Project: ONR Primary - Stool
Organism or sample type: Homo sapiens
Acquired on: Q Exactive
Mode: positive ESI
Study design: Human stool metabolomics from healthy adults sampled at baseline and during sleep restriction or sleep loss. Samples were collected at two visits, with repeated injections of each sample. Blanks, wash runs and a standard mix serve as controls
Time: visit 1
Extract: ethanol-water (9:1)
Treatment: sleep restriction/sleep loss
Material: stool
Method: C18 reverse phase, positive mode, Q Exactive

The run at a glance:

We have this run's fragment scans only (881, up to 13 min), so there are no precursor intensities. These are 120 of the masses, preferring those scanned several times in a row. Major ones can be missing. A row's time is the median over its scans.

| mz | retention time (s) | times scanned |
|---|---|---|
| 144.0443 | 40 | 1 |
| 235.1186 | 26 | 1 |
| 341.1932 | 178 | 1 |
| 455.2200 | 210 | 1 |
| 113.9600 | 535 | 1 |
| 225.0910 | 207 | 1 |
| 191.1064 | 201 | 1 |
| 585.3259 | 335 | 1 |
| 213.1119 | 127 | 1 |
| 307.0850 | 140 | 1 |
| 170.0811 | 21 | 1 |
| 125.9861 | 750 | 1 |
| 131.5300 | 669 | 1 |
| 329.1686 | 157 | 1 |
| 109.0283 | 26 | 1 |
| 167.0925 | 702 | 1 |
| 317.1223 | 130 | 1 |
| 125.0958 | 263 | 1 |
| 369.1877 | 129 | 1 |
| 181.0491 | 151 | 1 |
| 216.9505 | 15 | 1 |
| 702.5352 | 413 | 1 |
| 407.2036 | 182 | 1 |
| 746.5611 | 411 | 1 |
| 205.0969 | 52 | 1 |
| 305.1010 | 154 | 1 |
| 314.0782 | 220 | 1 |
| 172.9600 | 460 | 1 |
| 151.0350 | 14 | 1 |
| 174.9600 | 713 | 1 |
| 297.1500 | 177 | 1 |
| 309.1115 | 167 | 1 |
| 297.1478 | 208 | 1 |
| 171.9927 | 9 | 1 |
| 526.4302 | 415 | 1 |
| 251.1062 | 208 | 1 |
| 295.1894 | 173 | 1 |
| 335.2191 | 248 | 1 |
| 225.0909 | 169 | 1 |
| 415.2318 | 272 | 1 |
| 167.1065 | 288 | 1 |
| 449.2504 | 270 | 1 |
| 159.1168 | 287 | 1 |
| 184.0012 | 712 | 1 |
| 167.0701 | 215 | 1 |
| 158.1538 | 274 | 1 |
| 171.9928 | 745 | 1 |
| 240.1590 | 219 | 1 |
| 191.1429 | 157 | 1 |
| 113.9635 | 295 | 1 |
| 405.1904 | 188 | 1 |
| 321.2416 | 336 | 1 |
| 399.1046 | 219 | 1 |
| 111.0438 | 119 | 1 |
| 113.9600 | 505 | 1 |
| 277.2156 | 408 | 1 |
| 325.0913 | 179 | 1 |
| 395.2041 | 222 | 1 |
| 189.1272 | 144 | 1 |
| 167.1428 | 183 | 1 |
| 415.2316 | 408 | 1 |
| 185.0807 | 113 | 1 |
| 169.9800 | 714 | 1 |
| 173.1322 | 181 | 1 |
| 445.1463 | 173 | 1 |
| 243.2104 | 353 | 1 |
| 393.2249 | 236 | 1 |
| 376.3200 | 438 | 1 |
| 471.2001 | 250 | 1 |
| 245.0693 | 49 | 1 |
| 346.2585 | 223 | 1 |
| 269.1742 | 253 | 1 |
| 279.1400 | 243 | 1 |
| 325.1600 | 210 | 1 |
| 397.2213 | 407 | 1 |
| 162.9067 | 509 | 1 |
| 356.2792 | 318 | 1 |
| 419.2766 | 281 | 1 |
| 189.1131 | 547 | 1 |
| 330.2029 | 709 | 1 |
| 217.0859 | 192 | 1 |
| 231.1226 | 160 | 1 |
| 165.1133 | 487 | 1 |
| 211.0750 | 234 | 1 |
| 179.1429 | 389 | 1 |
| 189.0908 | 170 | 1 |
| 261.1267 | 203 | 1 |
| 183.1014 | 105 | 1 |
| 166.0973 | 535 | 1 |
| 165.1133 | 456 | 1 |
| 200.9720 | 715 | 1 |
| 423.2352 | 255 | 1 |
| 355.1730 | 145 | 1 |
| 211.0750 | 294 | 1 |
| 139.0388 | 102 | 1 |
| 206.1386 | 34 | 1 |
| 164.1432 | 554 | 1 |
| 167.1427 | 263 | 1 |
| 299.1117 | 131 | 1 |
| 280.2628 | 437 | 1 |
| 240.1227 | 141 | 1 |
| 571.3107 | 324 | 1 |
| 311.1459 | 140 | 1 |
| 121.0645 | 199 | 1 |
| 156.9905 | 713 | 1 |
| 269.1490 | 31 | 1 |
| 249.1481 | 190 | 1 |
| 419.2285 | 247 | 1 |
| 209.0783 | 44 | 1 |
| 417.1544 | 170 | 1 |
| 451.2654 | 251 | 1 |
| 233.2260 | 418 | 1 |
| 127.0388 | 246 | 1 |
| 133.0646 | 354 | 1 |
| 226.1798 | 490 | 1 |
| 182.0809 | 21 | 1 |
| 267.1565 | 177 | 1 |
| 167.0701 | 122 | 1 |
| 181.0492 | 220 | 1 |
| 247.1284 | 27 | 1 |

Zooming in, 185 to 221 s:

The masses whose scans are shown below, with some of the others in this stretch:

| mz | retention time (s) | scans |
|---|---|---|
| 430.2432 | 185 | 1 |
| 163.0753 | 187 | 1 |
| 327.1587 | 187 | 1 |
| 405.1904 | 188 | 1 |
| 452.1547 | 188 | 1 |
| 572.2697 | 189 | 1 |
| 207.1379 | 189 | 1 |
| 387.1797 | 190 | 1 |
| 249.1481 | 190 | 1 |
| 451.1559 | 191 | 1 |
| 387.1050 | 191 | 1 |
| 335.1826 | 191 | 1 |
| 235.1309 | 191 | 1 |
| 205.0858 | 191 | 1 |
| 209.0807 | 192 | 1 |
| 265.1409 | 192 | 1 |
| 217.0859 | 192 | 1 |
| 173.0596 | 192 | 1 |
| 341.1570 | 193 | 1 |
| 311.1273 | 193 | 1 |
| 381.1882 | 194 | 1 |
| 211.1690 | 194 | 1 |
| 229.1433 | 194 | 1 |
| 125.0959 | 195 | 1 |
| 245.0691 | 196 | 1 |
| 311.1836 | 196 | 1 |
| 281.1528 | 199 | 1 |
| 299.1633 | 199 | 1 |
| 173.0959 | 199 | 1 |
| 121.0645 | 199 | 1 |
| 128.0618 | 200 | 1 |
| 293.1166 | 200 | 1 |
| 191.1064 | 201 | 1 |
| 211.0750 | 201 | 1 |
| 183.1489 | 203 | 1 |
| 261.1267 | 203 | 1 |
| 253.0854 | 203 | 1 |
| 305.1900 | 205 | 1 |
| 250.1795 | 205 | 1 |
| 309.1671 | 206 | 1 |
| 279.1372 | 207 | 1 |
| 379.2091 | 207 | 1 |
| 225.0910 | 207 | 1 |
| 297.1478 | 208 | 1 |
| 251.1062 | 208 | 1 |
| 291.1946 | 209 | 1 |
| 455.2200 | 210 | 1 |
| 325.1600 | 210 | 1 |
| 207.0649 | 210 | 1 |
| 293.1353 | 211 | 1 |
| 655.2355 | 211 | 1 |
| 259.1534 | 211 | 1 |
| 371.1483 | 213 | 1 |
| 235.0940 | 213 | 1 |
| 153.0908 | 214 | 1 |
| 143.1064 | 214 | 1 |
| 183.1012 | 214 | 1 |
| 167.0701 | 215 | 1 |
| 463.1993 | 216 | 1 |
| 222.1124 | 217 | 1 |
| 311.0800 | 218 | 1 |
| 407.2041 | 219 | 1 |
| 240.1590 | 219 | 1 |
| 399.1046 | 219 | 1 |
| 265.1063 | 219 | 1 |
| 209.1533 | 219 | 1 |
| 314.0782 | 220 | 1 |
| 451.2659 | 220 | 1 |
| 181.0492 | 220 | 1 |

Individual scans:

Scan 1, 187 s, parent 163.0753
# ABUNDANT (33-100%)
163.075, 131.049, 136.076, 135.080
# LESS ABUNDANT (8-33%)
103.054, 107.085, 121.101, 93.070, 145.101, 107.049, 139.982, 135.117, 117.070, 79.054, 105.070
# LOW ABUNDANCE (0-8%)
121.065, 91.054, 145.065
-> Composition C10H11O2+; not identified further.
Peaks: 79.054 C6H7+ (C4H4O2 lost); 91.054 C7H7+ (C3H4O2 lost); 93.070 C7H9+ (C3H2O2 lost); 103.054 C8H7+ (C2H4O2 lost); 105.070 C8H9+ (C2H2O2 lost); 107.049 C7H7O+ (C3H4O lost); 107.085 C8H11+ (C2O2 lost); 117.070 C9H9+ (CH2O2 lost); 121.065 C8H9O+ (C2H2O lost); 131.049 C9H7O+ (CH4O lost); 135.080 C9H11O+ (CO lost); 145.065 C10H9O+ (H2O lost); 163.075 C10H11O2+ precursor

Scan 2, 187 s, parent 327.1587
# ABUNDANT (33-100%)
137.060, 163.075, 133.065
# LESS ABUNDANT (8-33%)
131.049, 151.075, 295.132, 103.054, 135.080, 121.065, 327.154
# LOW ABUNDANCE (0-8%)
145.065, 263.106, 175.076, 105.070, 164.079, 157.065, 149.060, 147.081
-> Composition C20H23O4+; not identified further.
Peaks: 103.054 C8H7+; 105.070 C8H9+; 121.065 C8H9O+; 131.049 C9H7O+ (C11H16O3 lost); 133.065 C9H9O+ (C11H14O3 lost); 135.080 C9H11O+ (C11H12O3 lost); 137.060 C8H9O2+ (C12H14O2 lost); 145.065 C10H9O+ (C10H14O3 lost); 151.075 C9H11O2+ (C11H12O2 lost); 163.075 C10H11O2+ (C10H12O2 lost); 175.076 C11H11O2+ (C9H12O2 lost); 263.106 C18H15O2+; 295.132 C19H19O3+ (CH4O lost)

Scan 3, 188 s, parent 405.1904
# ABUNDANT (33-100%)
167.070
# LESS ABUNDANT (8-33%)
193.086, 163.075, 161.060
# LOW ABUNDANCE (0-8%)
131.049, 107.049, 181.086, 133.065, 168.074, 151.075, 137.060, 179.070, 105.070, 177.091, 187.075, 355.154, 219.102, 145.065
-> Composition C22H29O7+; not identified further.
Peaks: 107.049 C7H7O+; 131.049 C9H7O+; 133.065 C9H9O+; 151.075 C9H11O2+; 161.060 C10H9O2+; 163.075 C10H11O2+; 167.070 C9H11O3+; 181.086 C10H13O3+; 193.086 C11H13O3+

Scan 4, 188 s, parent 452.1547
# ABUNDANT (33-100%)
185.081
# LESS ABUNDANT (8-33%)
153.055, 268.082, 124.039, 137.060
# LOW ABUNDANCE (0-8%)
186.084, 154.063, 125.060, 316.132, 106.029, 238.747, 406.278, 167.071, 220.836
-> Likely formula C21H25NO10 ([M+H]+, ion C21H26NO10+).
Peaks: 124.039 C6H6NO2+; 125.060 C7H9O2+; 137.060 C8H9O2+; 153.055 C8H9O3+; 185.081 C9H13O4+; 268.082 C12H14NO6+ (C9H12O4 lost)
Possible structures for C21H25NO10 [M+H]+ (probability): 0.22 COc1cc(OC2OC(COC(=O)c3cccnc3)C(O)C(O)C2O)cc(OC)c1OC (in silico); 0.78 not listed

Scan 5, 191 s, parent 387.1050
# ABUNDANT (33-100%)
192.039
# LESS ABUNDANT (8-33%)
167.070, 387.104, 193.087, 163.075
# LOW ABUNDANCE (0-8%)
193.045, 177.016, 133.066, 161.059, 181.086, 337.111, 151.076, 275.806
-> Likely formula C18H20O8 ([M+Na]+, ion C18H20NaO8+).
Peaks: 163.075 C10H11O2+; 167.070 C9H11O3+; 192.039 C8H9NaO4+•; 193.087 C11H13O3+ (C7H7NaO5 lost); 387.104 C18H20NaO8+ precursor

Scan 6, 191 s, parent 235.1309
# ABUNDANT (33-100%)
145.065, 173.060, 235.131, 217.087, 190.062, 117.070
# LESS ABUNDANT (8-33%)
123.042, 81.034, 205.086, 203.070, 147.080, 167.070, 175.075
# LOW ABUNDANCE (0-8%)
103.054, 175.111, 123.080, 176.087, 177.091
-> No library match. Formula: undetermined. Small ions: 123.080 C8H11O+, 81.034 C5H5O+.

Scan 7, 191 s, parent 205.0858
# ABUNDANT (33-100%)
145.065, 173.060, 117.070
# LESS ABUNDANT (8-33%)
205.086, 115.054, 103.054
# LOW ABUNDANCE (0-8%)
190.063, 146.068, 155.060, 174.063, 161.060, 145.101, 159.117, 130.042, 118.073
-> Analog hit: Sinapyl alcohol | COc1cc(C=CCO)cc(OC)c1O | [M+H-H2O]+ | delta +12.0000 | +C. That gives C12H13O3+.
Peaks: 103.054 C8H7+ (C4H6O3 lost); 115.054 C9H7+ (C3H6O3 lost); 117.070 C9H9+ (C3H4O3 lost); 145.065 C10H9O+ (C2H4O2 lost); 161.060 C10H9O2+ (C2H4O lost); 173.060 C11H9O2+ (CH4O lost); 205.086 C12H13O3+ precursor

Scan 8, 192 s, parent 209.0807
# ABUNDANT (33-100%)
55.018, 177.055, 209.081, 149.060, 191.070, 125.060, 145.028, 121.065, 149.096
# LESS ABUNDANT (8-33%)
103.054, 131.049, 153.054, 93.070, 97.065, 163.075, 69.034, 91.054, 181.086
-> Level 3: C11H12O4 | [M+H]+ | Sinapaldehyde or isomer | COc1cc(C=CC=O)cc(OC)c1O. Belongs to Phenols.
Peaks: 55.018 C3H3O+ (C8H10O3 lost); 91.054 C7H7+ (C4H6O4 lost); 93.070 C7H9+ (C4H4O4 lost); 103.054 C8H7+ (C3H6O4 lost); 121.065 C8H9O+ (C3H4O3 lost); 131.049 C9H7O+ (C2H6O3 lost); 145.028 C9H5O2+; 149.060 C9H9O2+ (C2H4O2 lost); 153.054 C8H9O3+ (C3H4O lost); 177.055 C10H9O3+ (CH4O lost); 191.070 C11H11O3+ (H2O lost); 209.081 C11H13O4+ precursor

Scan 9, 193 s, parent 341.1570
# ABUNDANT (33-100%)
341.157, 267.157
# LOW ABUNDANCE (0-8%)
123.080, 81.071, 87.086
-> Tentative composition C15H26NaO7+.
Peaks: 123.080 C8H11O+; 267.157 C13H24NaO4+ (C2H2O3 lost); 341.157 C15H26NaO7+ precursor

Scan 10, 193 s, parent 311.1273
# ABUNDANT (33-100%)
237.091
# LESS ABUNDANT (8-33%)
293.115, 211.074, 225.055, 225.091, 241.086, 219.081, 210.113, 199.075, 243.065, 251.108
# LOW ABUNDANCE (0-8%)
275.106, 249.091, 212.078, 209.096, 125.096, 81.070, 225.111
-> Composition C19H19O4+; not identified further.
Peaks: 81.070 C6H9+; 125.096 C8H13O+ (C11H6O3 lost); 199.075 C13H11O2+ (C6H8O2 lost); 209.096 C15H13O+ (C4H6O3 lost); 211.074 C14H11O2+ (C5H8O2 lost); 219.081 C16H11O+ (C3H8O3 lost); 225.055 C14H9O3+ (C5H10O lost); 225.091 C15H13O2+ (C4H6O2 lost); 237.091 C16H13O2+ (C3H6O2 lost); 241.086 C15H13O3+ (C4H6O lost); 243.065 C14H11O4+ (C5H8 lost); 249.091 C17H13O2+ (C2H6O2 lost); 275.106 C19H15O2+ (2 H2O lost)

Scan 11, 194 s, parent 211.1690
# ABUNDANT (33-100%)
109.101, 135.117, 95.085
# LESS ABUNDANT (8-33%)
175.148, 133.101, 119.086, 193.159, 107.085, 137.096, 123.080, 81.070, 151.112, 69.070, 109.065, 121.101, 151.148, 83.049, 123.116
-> Likely formula C13H22O2 ([M+H]+, ion C13H23O2+).
Peaks: 69.070 C5H9+ (C8H14O2 lost); 81.070 C6H9+ (C7H14O2 lost); 83.049 C5H7O+ (C8H16O lost); 95.085 C7H11+ (C6H12O2 lost); 107.085 C8H11+ (C5H12O2 lost); 109.065 C7H9O+ (C6H14O lost); 109.101 C8H13+ (C5H10O2 lost); 121.101 C9H13+ (C4H10O2 lost); 123.080 C8H11O+ (C5H12O lost); 123.116 C9H15+ (C4H8O2 lost); 133.101 C10H13+; 135.117 C10H15+ (C3H8O2 lost); 137.096 C9H13O+ (C4H10O lost); 151.112 C10H15O+ (C3H8O lost); 151.148 C11H19+ (C2H4O2 lost); 175.148 C13H19+ (2 H2O lost); 193.159 C13H21O+ (H2O lost)

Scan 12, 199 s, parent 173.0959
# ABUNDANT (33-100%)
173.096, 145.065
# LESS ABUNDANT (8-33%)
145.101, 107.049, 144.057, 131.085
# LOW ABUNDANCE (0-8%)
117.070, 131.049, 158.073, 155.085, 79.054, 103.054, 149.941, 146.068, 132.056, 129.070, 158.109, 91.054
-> Composition C12H13O+; not identified further.
Peaks: 79.054 C6H7+ (C6H6O lost); 91.054 C7H7+ (C5H6O lost); 103.054 C8H7+ (C4H6O lost); 107.049 C7H7O+ (C5H6 lost); 117.070 C9H9+ (C3H4O lost); 129.070 C10H9+ (C2H4O lost); 131.049 C9H7O+ (C3H6 lost); 131.085 C10H11+ (C2H2O lost); 144.057 C10H8O+•; 145.065 C10H9O+ (C2H4 lost); 145.101 C11H13+ (CO lost); 155.085 C12H11+ (H2O lost); 158.073 C11H10O+•; 173.096 C12H13O+ precursor

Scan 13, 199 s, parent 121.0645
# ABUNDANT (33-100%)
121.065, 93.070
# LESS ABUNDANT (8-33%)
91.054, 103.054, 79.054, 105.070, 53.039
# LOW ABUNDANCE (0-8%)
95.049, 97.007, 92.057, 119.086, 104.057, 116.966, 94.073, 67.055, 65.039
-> Composition C8H9O+; not identified further. Class: Benzene and substituted derivatives.
Peaks: 53.039 C4H5+ (C4H4O lost); 79.054 C6H7+ (C2H2O lost); 91.054 C7H7+ (CH2O lost); 93.070 C7H9+ (CO lost); 95.049 C6H7O+ (C2H2 lost); 103.054 C8H7+ (H2O lost); 121.065 C8H9O+ precursor

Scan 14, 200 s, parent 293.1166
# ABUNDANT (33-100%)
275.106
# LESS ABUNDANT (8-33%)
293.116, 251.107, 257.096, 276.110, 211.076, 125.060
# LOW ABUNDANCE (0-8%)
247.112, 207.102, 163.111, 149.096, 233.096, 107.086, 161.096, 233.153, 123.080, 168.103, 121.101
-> Composition C19H17O3+; not identified further.
Peaks: 107.086 C8H11+ (C11H6O3 lost); 125.060 C7H9O2+ (C12H8O lost); 211.076 C14H11O2+ (C5H6O lost); 233.096 C17H13O+ (C2H4O2 lost); 247.112 C18H15O+ (CH2O2 lost); 251.107 C17H15O2+ (C2H2O lost); 257.096 C19H13O+ (2 H2O lost); 275.106 C19H15O2+ (H2O lost); 293.116 C19H17O3+ precursor

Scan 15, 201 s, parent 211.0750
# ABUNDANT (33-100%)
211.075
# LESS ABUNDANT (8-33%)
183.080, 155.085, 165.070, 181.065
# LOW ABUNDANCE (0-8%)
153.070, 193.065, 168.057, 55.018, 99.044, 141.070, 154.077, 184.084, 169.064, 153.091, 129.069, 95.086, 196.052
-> Composition C14H11O2+; not identified further.
Peaks: 55.018 C3H3O+ (C11H8O lost); 129.069 C10H9+ (C4H2O2 lost); 141.070 C11H9+ (C3H2O2 lost); 153.070 C12H9+ (C2H2O2 lost); 155.085 C12H11+ (C2O2 lost); 165.070 C13H9+ (CH2O2 lost); 168.057 C12H8O+•; 169.064 C12H9O+ (C2H2O lost); 181.065 C13H9O+ (CH2O lost); 183.080 C13H11O+ (CO lost); 193.065 C14H9O+ (H2O lost); 211.075 C14H11O2+ precursor

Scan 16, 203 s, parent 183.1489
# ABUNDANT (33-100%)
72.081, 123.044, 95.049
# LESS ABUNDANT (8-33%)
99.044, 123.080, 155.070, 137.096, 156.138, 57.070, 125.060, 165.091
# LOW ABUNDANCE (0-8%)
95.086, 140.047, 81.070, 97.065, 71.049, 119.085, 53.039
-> Likely formula C10H18N2O ([M+H]+, ion C10H19N2O+).
Peaks: 57.070 C4H9+ (C6H10N2O lost); 72.081 C4H10N+ (C6H9NO lost); 81.070 C6H9+ (C4H10N2O lost); 95.049 C6H7O+ (C4H12N2 lost); 95.086 C7H11+ (C3H8N2O lost); 123.080 C8H11O+ (C2H8N2 lost); 137.096 C9H13O+ (CH6N2 lost); 156.138 C9H18NO+ (HCN lost)

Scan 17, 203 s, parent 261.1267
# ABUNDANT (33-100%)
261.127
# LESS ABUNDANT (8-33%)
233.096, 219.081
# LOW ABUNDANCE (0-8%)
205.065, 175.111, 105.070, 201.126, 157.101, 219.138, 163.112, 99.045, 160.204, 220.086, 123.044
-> Tentative composition C19H17O+. A better scan would help confirm this.
Peaks: 105.070 C8H9+ (C11H8O lost); 157.101 C12H13+ (C7H4O lost); 205.065 C15H9O+ (C4H8 lost); 219.081 C16H11O+ (C3H6 lost); 233.096 C17H13O+ (C2H4 lost); 261.127 C19H17O+ precursor

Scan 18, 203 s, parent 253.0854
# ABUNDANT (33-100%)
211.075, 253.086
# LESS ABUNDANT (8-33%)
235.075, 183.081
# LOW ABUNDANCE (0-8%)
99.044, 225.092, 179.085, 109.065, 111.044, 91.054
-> Composition C16H13O3+; not identified further.
Peaks: 99.044 C5H7O2+ (C11H6O lost); 111.044 C6H7O2+ (C10H6O lost); 179.085 C14H11+ (C2H2O3 lost); 183.081 C13H11O+ (C3H2O2 lost); 211.075 C14H11O2+ (C2H2O lost); 225.092 C15H13O2+ (CO lost); 235.075 C16H11O2+ (H2O lost); 253.086 C16H13O3+ precursor

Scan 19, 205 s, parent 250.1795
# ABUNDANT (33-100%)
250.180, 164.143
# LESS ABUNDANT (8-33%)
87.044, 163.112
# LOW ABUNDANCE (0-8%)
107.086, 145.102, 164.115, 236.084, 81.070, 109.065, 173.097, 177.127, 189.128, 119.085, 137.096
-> Composition C15H24NO2+; not identified further.
Peaks: 81.070 C6H9+ (C9H15NO2 lost); 87.044 C4H7O2+ (C11H17N lost); 107.086 C8H11+ (C7H13NO2 lost); 109.065 C7H9O+ (C8H15NO lost); 145.102 C11H13+ (C4H11NO2 lost); 163.112 C11H15O+ (C4H9NO lost); 164.143 C11H18N+ (C4H6O2 lost); 250.180 C15H24NO2+ precursor

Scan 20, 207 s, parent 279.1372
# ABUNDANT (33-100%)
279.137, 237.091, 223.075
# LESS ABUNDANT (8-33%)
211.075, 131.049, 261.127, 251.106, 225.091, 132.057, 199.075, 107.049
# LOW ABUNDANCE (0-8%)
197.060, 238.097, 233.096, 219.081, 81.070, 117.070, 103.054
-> Composition C19H19O2+; not identified further.
Peaks: 81.070 C6H9+ (C13H10O2 lost); 103.054 C8H7+ (C11H12O2 lost); 107.049 C7H7O+ (C12H12O lost); 117.070 C9H9+ (C10H10O2 lost); 131.049 C9H7O+ (C10H12O lost); 132.057 C9H8O+•; 197.060 C13H9O2+ (C6H10 lost); 199.075 C13H11O2+ (C6H8 lost); 211.075 C14H11O2+ (C5H8 lost); 219.081 C16H11O+ (C3H8O lost); 223.075 C15H11O2+ (C4H8 lost); 225.091 C15H13O2+ (C4H6 lost); 233.096 C17H13O+ (C2H6O lost); 237.091 C16H13O2+ (C3H6 lost); 251.106 C17H15O2+ (C2H4 lost); 261.127 C19H17O+ (H2O lost); 279.137 C19H19O2+ precursor

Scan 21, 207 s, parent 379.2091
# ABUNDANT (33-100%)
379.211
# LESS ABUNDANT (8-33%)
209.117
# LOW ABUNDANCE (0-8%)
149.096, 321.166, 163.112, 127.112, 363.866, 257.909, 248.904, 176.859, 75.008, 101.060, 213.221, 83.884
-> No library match. Formula: undetermined. Small ions: 149.096 C10H13O+, 127.112 C8H15O+.

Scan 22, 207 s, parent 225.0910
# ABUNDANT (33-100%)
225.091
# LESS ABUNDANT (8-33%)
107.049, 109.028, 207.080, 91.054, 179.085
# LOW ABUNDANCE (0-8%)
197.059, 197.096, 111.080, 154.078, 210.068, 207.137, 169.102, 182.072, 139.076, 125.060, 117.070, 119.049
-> Composition C15H13O2+; not identified further.
Peaks: 91.054 C7H7+ (C8H6O2 lost); 107.049 C7H7O+ (C8H6O lost); 109.028 C6H5O2+ (C9H8 lost); 117.070 C9H9+ (C6H4O2 lost); 119.049 C8H7O+ (C7H6O lost); 125.060 C7H9O2+ (C8H4 lost); 154.078 C12H10+•; 169.102 C13H13+ (C2O2 lost); 179.085 C14H11+ (CH2O2 lost); 182.072 C13H10O+•; 197.059 C13H9O2+ (C2H4 lost); 197.096 C14H13O+ (CO lost); 207.080 C15H11O+ (H2O lost); 210.068 C14H10O2+•; 225.091 C15H13O2+ precursor

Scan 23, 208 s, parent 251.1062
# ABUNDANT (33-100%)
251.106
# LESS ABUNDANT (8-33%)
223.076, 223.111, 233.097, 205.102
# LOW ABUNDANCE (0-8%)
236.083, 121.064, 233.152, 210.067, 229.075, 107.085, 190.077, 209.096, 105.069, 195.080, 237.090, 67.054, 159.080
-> Composition C17H15O2+; not identified further.
Peaks: 67.054 C5H7+ (C12H8O2 lost); 105.069 C8H9+ (C9H6O2 lost); 121.064 C8H9O+ (C9H6O lost); 159.080 C11H11O+ (C6H4O lost); 195.080 C14H11O+ (C3H4O lost); 205.102 C16H13+ (CH2O2 lost); 209.096 C15H13O+ (C2H2O lost); 223.076 C15H11O2+ (C2H4 lost); 223.111 C16H15O+ (CO lost); 233.097 C17H13O+ (H2O lost); 236.083 C16H12O2+•; 251.106 C17H15O2+ precursor

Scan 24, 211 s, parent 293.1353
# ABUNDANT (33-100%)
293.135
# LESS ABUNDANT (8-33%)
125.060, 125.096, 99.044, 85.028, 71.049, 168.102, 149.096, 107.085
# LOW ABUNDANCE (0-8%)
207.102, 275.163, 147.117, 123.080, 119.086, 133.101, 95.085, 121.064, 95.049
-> Composition C14H22NaO5+; not identified further. This ion alone may not settle the call.
Peaks: 71.049 C4H7O+; 85.028 C4H5O2+; 95.049 C6H7O+ (C8H15NaO4 lost); 95.085 C7H11+ (C7H11NaO5 lost); 99.044 C5H7O2+ (C9H15NaO3 lost); 107.085 C8H11+ (C6H11NaO5 lost); 119.086 C9H11+ (C5H11NaO5 lost); 121.064 C8H9O+ (C6H13NaO4 lost); 123.080 C8H11O+ (C6H11NaO4 lost); 125.060 C7H9O2+ (C7H13NaO3 lost); 125.096 C8H13O+ (C6H9NaO4 lost); 133.101 C10H13+ (C4H9NaO5 lost); 147.117 C11H15+ (C3H7NaO5 lost); 149.096 C10H13O+ (C4H9NaO4 lost); 207.102 C12H15O3+; 293.135 C14H22NaO5+ precursor

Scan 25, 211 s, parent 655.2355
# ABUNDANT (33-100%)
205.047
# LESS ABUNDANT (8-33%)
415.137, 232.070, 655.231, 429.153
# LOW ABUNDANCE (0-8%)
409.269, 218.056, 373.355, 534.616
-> Likely formula C32H40O13 ([M+Na]+, ion C32H40NaO13+).
Peaks: 205.047 C9H10NaO4+; 232.070 C11H13NaO4+•; 415.137 C20H24NaO8+; 429.153 C23H25O8+; 655.231 C32H40NaO13+ precursor
Possible structures for C32H40O13 [M+Na]+ (probability): 0.08 COc1cc(C(O)C(CO)Oc2c(OC)cc(C(O)C(CO)Oc3c(OC)cc(C=CCO)cc3OC)cc2OC)ccc1O (in silico); 0.03 COc1cc(C(O)C(CO)Oc2c(OC)cc(C=CCO)cc2OC)ccc1OC(CO)C(O)c1cc(OC)c(O)c(OC)c1 (in silico); 0.89 not listed

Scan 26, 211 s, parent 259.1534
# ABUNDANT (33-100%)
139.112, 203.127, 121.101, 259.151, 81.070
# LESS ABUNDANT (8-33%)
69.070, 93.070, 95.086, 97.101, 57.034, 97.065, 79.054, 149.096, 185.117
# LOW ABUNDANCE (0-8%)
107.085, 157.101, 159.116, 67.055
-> Tentative composition C13H23O5+.
Peaks: 57.034 C3H5O+; 67.055 C5H7+ (C8H16O5 lost); 69.070 C5H9+ (C8H14O5 lost); 79.054 C6H7+ (C7H16O5 lost); 81.070 C6H9+ (C7H14O5 lost); 93.070 C7H9+ (C6H14O5 lost); 95.086 C7H11+ (C6H12O5 lost); 97.065 C6H9O+ (C7H14O4 lost); 97.101 C7H13+ (C6H10O5 lost); 107.085 C8H11+ (C5H12O5 lost); 121.101 C9H13+ (C4H10O5 lost); 139.112 C9H15O+ (C4H8O4 lost); 149.096 C10H13O+; 157.101 C12H13+; 159.116 C12H15+; 185.117 C10H17O3+ (C3H6O2 lost); 203.127 C10H19O4+ (C3H4O lost)
Possible structures for C13H22O5 [M+H]+ (probability): 0.22 10-(oxiran-2-ylmethoxy)-10-oxodecanoic acid, O=C(O)CCCCCCCCC(=O)OCC1CO1; 0.78 not listed

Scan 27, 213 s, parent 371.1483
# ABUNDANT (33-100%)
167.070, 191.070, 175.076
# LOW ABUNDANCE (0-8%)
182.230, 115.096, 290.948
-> Composition C21H23O6+; not identified further.
Peaks: 167.070 C9H11O3+; 175.076 C11H11O2+ (C10H12O4 lost); 191.070 C11H11O3+ (C10H12O3 lost)
Possible structures for C21H24O7 [M+H-H2O]+ (probability): 0.14 Simulanol, COc1cc(C2Oc3c(OC)cc(C=CCO)cc3C2CO)cc(OC)c1O; 0.86 not listed

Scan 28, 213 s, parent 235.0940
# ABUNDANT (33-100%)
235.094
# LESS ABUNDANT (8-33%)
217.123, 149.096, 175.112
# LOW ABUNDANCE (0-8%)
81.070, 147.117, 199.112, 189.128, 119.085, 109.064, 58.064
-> Tentative composition C11H16NaO4+. This ion alone may not settle the call.

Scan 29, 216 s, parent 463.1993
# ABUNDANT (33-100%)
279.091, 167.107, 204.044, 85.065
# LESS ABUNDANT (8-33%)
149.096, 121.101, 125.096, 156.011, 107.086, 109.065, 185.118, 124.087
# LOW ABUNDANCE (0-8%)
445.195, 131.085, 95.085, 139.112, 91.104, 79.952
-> Likely formula C22H30N4O5S ([M+H]+, ion C22H31N4O5S+). Class: Benzene and substituted derivatives.
Peaks: 85.065 C5H9O+; 95.085 C7H11+; 107.086 C8H11+; 109.065 C7H9O+; 121.101 C9H13+; 124.087 C6H10N3+; 125.096 C8H13O+; 131.085 C10H11+; 139.112 C9H15O+; 149.096 C10H13O+; 156.011 C6H6NO2S+; 167.107 C10H15O2+; 185.118 C10H17O3+; 279.091 C12H15N4O2S+ (C10H16O3 lost)

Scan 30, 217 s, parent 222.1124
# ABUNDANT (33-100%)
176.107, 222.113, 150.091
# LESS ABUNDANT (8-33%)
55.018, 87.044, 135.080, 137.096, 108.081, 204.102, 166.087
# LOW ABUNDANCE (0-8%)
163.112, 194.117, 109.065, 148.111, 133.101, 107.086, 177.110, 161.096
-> Composition C12H16NO3+; not identified further.
Peaks: 55.018 C3H3O+ (C9H13NO2 lost); 87.044 C4H7O2+ (C8H9NO lost); 107.086 C8H11+ (C4H5NO3 lost); 108.081 C7H10N+ (C5H6O3 lost); 109.065 C7H9O+ (C5H7NO2 lost); 133.101 C10H13+ (C2H3NO3 lost); 135.080 C9H11O+ (C3H5NO2 lost); 137.096 C9H13O+ (C3H3NO2 lost); 148.111 C10H14N+ (C2H2O3 lost); 150.091 C9H12NO+ (C3H4O2 lost); 161.096 C11H13O+ (CH3NO2 lost); 163.112 C11H15O+ (CHNO2 lost); 166.087 C9H12NO2+ (C3H4O lost); 176.107 C11H14NO+ (CH2O2 lost); 194.117 C11H16NO2+ (CO lost); 204.102 C12H14NO2+ (H2O lost); 222.113 C12H16NO3+ precursor

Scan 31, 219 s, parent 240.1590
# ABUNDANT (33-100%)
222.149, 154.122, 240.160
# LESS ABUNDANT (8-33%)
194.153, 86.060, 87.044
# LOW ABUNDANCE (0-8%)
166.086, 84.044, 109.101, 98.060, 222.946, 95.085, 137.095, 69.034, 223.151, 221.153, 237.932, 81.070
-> Likely formula C13H21NO3 ([M+H]+, ion C13H22NO3+).
Peaks: 69.034 C4H5O+ (C9H17NO2 lost); 84.044 C4H6NO+ (C9H16O2 lost); 86.060 C4H8NO+ (C9H14O2 lost); 87.044 C4H7O2+ (C9H15NO lost); 95.085 C7H11+ (C6H11NO3 lost); 98.060 C5H8NO+ (C8H14O2 lost); 109.101 C8H13+ (C5H9NO3 lost); 137.095 C9H13O+ (C4H9NO2 lost); 154.122 C9H16NO+ (C4H6O2 lost); 166.086 C9H12NO2+ (C4H10O lost); 194.153 C12H20NO+ (CH2O2 lost); 222.149 C13H20NO2+ (H2O lost); 240.160 C13H22NO3+ precursor

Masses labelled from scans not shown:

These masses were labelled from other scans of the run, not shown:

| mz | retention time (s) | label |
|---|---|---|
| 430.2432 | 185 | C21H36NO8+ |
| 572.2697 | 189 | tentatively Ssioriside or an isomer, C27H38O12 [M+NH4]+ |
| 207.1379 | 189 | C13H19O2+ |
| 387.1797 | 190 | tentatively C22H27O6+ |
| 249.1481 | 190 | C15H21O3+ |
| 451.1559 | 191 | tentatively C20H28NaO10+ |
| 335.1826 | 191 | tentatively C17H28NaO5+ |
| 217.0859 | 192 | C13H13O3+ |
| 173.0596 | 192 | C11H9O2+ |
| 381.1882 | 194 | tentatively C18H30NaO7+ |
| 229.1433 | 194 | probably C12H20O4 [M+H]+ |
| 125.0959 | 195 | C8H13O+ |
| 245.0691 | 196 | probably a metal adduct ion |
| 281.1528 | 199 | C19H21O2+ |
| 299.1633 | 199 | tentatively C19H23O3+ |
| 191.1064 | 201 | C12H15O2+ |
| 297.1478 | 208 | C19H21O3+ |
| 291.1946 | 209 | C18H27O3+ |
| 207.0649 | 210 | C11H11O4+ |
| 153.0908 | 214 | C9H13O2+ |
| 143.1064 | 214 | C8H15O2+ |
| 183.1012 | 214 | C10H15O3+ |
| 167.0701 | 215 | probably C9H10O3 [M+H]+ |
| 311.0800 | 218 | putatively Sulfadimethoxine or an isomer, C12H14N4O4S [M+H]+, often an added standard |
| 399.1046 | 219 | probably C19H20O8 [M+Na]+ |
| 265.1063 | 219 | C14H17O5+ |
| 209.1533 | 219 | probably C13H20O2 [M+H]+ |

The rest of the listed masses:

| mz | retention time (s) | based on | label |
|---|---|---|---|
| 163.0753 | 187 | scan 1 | C10H11O2+ |
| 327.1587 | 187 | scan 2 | C20H23O4+ |
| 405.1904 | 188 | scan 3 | C22H29O7+ |
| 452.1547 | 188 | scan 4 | probably C21H25NO10 [M+H]+ |
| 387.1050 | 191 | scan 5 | probably C18H20O8 [M+Na]+ |
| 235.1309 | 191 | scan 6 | no label |
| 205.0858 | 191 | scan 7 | C12H13O3+ |
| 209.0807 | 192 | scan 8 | tentatively Sinapaldehyde or an isomer, C11H12O4 [M+H]+ |
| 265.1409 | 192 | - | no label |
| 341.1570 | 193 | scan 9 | tentatively C15H26NaO7+ |
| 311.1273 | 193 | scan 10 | C19H19O4+ |
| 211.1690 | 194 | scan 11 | probably C13H22O2 [M+H]+ |
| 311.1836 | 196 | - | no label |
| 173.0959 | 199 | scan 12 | C12H13O+ |
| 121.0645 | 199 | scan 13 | C8H9O+ |
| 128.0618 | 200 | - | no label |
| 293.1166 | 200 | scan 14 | C19H17O3+ |
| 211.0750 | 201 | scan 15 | C14H11O2+ |
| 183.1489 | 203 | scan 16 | probably C10H18N2O [M+H]+ |
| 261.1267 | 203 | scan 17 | tentatively C19H17O+ |
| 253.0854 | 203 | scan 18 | C16H13O3+ |
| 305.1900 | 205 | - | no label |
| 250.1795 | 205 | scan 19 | C15H24NO2+ |
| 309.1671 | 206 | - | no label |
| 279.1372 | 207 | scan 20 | C19H19O2+ |
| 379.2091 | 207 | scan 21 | no label |
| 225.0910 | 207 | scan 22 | C15H13O2+ |
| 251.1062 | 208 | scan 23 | C17H15O2+ |
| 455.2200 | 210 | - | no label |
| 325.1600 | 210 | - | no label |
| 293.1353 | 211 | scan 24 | probably C14H22NaO5+ |
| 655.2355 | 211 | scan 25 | probably C32H40O13 [M+Na]+ |
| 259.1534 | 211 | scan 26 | tentatively C13H23O5+ |
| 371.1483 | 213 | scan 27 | C21H23O6+ |
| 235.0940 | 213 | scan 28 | tentatively C11H16NaO4+ |
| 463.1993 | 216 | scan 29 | probably C22H30N4O5S [M+H]+ |
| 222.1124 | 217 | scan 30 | C12H16NO3+ |
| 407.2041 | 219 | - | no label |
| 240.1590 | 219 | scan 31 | probably C13H21NO3 [M+H]+ |
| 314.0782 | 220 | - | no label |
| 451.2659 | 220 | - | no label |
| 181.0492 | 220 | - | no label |